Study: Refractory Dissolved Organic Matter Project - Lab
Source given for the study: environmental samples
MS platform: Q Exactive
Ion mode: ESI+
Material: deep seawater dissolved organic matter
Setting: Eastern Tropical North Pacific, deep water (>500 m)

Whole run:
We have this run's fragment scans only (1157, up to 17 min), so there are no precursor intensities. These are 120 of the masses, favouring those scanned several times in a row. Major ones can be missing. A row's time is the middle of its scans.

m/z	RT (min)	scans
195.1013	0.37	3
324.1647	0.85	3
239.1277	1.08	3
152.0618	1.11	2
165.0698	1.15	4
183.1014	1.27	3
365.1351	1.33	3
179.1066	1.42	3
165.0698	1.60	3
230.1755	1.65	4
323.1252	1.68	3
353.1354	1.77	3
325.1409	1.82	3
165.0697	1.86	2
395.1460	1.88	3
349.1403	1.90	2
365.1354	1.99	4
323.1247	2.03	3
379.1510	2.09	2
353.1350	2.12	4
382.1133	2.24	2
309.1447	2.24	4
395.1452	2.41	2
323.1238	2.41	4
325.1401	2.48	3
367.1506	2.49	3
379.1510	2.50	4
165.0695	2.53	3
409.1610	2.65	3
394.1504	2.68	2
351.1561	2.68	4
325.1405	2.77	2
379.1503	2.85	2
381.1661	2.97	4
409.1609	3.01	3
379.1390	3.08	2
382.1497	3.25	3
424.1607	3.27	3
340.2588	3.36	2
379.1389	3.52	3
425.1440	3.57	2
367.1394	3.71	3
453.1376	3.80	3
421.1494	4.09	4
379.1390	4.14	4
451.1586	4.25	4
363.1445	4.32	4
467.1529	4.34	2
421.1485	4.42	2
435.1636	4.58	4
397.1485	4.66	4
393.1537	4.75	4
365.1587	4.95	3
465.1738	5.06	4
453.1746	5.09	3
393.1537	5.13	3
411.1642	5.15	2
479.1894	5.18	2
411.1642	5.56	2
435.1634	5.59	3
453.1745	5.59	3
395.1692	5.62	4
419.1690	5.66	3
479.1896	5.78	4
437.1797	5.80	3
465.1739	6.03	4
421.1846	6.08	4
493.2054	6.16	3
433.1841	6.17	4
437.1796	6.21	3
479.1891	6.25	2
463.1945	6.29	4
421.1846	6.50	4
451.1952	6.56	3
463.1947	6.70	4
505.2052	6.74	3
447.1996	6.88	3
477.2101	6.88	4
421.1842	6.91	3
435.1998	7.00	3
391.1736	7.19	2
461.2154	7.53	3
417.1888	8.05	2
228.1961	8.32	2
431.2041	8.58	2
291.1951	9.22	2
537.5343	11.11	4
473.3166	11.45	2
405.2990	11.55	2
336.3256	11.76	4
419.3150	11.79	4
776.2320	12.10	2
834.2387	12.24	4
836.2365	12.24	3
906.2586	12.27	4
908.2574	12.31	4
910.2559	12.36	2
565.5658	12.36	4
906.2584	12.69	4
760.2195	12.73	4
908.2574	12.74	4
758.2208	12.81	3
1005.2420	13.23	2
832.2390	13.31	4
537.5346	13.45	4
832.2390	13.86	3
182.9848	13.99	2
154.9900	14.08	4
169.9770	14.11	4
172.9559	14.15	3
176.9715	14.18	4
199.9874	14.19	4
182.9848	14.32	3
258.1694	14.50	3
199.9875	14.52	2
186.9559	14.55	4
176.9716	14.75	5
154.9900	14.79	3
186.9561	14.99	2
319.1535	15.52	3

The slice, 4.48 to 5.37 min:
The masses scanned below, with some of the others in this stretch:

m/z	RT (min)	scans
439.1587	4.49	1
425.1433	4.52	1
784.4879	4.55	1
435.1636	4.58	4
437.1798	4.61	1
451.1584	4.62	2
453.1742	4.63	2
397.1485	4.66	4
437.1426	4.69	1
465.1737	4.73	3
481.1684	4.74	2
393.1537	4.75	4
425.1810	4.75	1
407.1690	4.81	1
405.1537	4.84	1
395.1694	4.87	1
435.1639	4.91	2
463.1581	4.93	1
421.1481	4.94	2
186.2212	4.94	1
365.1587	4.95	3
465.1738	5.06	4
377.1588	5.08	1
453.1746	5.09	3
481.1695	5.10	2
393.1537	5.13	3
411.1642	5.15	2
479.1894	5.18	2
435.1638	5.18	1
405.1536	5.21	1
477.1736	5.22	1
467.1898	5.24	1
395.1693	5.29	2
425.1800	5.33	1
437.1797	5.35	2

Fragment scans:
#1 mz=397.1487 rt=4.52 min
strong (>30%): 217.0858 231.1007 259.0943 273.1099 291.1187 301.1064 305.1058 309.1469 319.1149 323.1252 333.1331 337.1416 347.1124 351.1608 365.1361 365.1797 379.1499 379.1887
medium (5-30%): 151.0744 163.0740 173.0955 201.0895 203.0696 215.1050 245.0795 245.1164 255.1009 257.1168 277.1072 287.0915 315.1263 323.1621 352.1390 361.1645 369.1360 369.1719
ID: Precursor loses CH2O2 + H2O to 333.1331, C6H12O6 to 217.0858.

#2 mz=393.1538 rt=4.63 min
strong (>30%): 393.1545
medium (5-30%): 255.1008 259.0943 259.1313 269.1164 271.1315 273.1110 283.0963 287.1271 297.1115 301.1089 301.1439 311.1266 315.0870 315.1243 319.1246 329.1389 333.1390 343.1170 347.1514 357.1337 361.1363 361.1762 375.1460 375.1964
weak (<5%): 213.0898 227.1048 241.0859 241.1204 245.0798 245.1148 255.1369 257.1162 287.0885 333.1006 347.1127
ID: Precursor loses C6H12O6 to 213.0898. Ion formula C20H25O8+; adduct and structure open. This scan alone may not settle the call.

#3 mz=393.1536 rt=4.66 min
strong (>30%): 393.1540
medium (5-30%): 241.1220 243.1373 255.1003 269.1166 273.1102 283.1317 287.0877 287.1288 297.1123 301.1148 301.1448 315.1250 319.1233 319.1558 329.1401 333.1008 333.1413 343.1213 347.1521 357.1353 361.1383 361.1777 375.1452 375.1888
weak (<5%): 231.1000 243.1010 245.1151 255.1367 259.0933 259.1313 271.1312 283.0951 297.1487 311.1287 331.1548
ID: Precursor loses C6H10O5 to 231.1000. Ion formula C20H25O8+; adduct and structure open. This scan alone may not settle the call.

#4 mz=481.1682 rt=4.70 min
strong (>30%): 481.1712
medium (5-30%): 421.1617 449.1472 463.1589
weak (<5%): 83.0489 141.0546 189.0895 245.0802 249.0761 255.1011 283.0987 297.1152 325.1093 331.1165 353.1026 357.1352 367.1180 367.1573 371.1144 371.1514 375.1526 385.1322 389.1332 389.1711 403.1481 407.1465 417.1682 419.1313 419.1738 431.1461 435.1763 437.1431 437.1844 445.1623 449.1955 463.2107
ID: Small ions: 141.0546 C7H9O3+, 83.0489 C5H7O+.

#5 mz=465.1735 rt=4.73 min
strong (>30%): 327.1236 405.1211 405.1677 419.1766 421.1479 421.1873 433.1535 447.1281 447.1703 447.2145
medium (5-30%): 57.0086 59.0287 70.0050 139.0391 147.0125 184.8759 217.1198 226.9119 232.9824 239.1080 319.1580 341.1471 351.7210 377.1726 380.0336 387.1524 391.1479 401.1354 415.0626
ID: Ion formula probably C23H29O10+. This scan alone may not settle the call.

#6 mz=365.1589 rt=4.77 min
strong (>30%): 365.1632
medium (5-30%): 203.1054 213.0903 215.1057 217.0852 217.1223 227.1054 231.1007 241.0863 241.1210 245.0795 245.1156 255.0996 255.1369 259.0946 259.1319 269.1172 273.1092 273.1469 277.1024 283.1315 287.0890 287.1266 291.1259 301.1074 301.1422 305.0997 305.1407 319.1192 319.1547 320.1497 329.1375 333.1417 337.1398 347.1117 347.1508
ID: Precursor loses 2 H2O to 329.1375, CH2O2 + H2O to 301.1422, C6H10O5 to 203.1054.

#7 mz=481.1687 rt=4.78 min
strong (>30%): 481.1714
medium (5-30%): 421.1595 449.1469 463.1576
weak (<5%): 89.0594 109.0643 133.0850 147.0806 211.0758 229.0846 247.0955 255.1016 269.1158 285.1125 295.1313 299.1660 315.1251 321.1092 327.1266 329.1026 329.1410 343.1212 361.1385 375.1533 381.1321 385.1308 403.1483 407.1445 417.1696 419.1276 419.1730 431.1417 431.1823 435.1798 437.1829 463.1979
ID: Precursor loses H2O to 463.1576. Small ions: 133.0850 C6H13O3+, 109.0643 C7H9O+, 89.0594 C4H9O2+.

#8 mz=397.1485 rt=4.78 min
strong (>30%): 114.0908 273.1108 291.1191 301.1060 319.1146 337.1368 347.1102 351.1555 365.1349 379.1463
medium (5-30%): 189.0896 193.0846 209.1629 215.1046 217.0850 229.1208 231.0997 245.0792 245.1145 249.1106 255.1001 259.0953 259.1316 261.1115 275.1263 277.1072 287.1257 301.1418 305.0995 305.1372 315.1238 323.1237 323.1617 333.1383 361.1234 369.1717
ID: Precursor loses C6H12O6 to 217.0850. Small ions: 114.0908 C6H12NO+.

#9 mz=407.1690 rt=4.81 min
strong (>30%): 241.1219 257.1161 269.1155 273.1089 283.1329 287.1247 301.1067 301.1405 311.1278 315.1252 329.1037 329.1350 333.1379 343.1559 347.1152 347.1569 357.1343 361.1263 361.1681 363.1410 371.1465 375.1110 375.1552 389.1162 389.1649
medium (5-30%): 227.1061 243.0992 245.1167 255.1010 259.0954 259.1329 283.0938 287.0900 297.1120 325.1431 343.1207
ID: Precursor loses 2 H2O to 371.1465, C2H6O to 361.1263, C6H10O5 to 245.1167, C6H12O6 to 227.1061.

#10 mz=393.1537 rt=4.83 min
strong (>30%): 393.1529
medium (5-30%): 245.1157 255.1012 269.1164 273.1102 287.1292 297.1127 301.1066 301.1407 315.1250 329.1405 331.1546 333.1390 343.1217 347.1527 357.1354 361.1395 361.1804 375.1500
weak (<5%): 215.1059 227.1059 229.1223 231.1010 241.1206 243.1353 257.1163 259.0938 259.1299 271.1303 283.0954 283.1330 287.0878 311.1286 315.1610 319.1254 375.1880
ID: Precursor loses C6H10O5 to 231.1010. Ion formula C20H25O8+; adduct and structure open. This scan alone may not settle the call.

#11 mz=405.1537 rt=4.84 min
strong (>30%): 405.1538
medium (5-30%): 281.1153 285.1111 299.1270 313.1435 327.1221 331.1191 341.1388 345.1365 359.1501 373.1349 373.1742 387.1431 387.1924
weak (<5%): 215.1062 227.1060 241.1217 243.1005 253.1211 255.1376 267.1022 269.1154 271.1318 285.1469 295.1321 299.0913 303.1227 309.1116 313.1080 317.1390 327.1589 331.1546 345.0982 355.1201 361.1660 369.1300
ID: Precursor loses H2O to 387.1431, C6H10O5 to 243.1005. Fragment formulas: 387.1431 C21H23O7+, 327.1221 C19H19O5+, 299.1270 C18H19O4+, 285.1111 C17H17O4+. Ion formula probably C21H25O8+. Estimated probability 0.60.

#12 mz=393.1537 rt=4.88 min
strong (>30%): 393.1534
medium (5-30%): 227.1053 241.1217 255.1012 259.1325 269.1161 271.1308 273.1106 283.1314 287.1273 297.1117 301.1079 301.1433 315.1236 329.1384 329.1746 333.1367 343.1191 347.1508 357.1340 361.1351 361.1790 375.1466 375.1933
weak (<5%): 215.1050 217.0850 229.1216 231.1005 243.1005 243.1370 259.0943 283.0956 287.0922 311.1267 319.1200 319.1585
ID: Precursor loses C6H10O5 to 231.1005. Assigned ions: 301.1433 C18H21O4+, 287.1273 C17H19O4+, 273.1106 C16H17O4+, 255.1012 C16H15O3+. Ion C20H25O8+, likely [M+H]+ of C20H24O8; structure open.

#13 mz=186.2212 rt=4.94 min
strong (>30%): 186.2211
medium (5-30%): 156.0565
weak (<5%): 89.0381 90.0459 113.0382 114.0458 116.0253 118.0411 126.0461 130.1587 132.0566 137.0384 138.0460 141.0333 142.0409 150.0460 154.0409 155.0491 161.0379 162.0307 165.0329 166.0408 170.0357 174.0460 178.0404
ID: Ion formula probably C12H28N+. This spectrum alone may not be enough to confirm it.

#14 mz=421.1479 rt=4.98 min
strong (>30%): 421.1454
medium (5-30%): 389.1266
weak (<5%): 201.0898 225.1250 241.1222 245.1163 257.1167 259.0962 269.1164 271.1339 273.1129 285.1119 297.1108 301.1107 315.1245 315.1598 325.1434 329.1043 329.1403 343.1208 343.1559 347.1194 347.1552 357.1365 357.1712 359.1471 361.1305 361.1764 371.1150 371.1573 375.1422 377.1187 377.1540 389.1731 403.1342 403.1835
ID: Precursor loses CH2O2 to 375.1422, C6H8O6 to 245.1163. Fragments: 375.1422 C20H23O7+, 297.1108 C18H17O4+. Ion formula probably C21H25O9+.

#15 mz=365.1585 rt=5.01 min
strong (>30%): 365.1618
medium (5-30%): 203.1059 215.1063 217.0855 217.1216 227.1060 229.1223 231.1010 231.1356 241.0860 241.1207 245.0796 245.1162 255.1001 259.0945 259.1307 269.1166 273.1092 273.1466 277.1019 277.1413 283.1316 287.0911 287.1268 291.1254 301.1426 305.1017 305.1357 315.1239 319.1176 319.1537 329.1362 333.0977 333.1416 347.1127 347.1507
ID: Precursor loses 2 H2O to 329.1362, C2H4O2 to 305.1357, CH2O2 + H2O to 301.1426, C6H10O5 to 203.1059.

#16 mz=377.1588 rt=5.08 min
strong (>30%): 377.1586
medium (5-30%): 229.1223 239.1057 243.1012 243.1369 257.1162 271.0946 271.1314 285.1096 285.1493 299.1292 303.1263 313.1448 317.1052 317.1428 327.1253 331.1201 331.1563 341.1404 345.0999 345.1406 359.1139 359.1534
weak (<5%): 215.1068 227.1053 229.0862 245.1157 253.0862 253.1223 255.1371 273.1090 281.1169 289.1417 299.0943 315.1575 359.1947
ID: Precursor loses C5H8O4 to 245.1157, C6H10O5 to 215.1068. Ion formula C20H25O7+; adduct and structure open. This scan alone may not settle the call.

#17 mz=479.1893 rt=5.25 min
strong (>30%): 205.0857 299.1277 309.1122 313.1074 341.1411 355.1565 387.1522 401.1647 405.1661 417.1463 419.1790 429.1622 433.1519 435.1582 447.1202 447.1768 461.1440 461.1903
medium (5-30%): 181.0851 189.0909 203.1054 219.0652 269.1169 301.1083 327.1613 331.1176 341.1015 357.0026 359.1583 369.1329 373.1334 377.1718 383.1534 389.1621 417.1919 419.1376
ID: Ion formula probably C24H31O10+. This scan alone may not settle the call.

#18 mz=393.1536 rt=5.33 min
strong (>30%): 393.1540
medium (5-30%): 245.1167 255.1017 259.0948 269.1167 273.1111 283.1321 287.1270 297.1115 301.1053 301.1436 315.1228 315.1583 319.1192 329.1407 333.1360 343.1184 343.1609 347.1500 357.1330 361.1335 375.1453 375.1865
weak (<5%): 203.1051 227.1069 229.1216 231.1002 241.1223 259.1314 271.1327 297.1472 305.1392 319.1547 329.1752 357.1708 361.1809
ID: Precursor loses C6H10O5 to 231.1002. Ion C20H25O8+, likely [M+H]+ of C20H24O8; structure open.

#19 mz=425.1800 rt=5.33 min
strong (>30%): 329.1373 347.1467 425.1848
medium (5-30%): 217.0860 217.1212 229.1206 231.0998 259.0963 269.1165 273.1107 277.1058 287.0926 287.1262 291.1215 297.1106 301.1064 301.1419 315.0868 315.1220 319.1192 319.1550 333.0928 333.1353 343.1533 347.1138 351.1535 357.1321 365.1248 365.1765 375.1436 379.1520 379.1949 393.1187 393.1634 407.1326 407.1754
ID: Peaks explained: 347.1467 C19H23O6+, 329.1373 C19H21O5+. Ion formula probably C21H29O9+.

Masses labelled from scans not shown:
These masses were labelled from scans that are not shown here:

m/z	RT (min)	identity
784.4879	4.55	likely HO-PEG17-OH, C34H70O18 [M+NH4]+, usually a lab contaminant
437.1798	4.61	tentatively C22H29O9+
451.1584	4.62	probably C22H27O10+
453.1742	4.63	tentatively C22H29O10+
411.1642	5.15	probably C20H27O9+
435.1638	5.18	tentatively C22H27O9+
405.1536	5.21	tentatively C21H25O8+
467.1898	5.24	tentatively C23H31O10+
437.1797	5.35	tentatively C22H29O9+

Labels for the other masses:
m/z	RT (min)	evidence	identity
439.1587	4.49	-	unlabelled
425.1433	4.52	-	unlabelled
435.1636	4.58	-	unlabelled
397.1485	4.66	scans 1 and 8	unlabelled
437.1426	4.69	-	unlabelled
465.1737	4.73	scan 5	tentatively C23H29O10+
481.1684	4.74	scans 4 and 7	unlabelled
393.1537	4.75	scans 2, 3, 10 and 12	probably C20H24O8 [M+H]+
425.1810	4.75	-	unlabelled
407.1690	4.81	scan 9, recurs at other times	unlabelled (perhaps background, or a peak's tail)
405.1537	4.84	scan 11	tentatively C21H25O8+
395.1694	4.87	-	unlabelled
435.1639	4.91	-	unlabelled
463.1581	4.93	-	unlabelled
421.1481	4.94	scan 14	tentatively C21H25O9+
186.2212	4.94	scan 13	tentatively C12H28N+
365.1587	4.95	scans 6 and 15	unlabelled
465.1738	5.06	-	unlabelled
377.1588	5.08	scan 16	probably C20H25O7+
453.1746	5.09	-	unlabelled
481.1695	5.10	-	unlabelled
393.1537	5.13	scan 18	probably C20H24O8 [M+H]+
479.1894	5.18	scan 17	tentatively C24H31O10+
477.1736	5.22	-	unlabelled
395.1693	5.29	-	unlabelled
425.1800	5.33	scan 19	tentatively C21H29O9+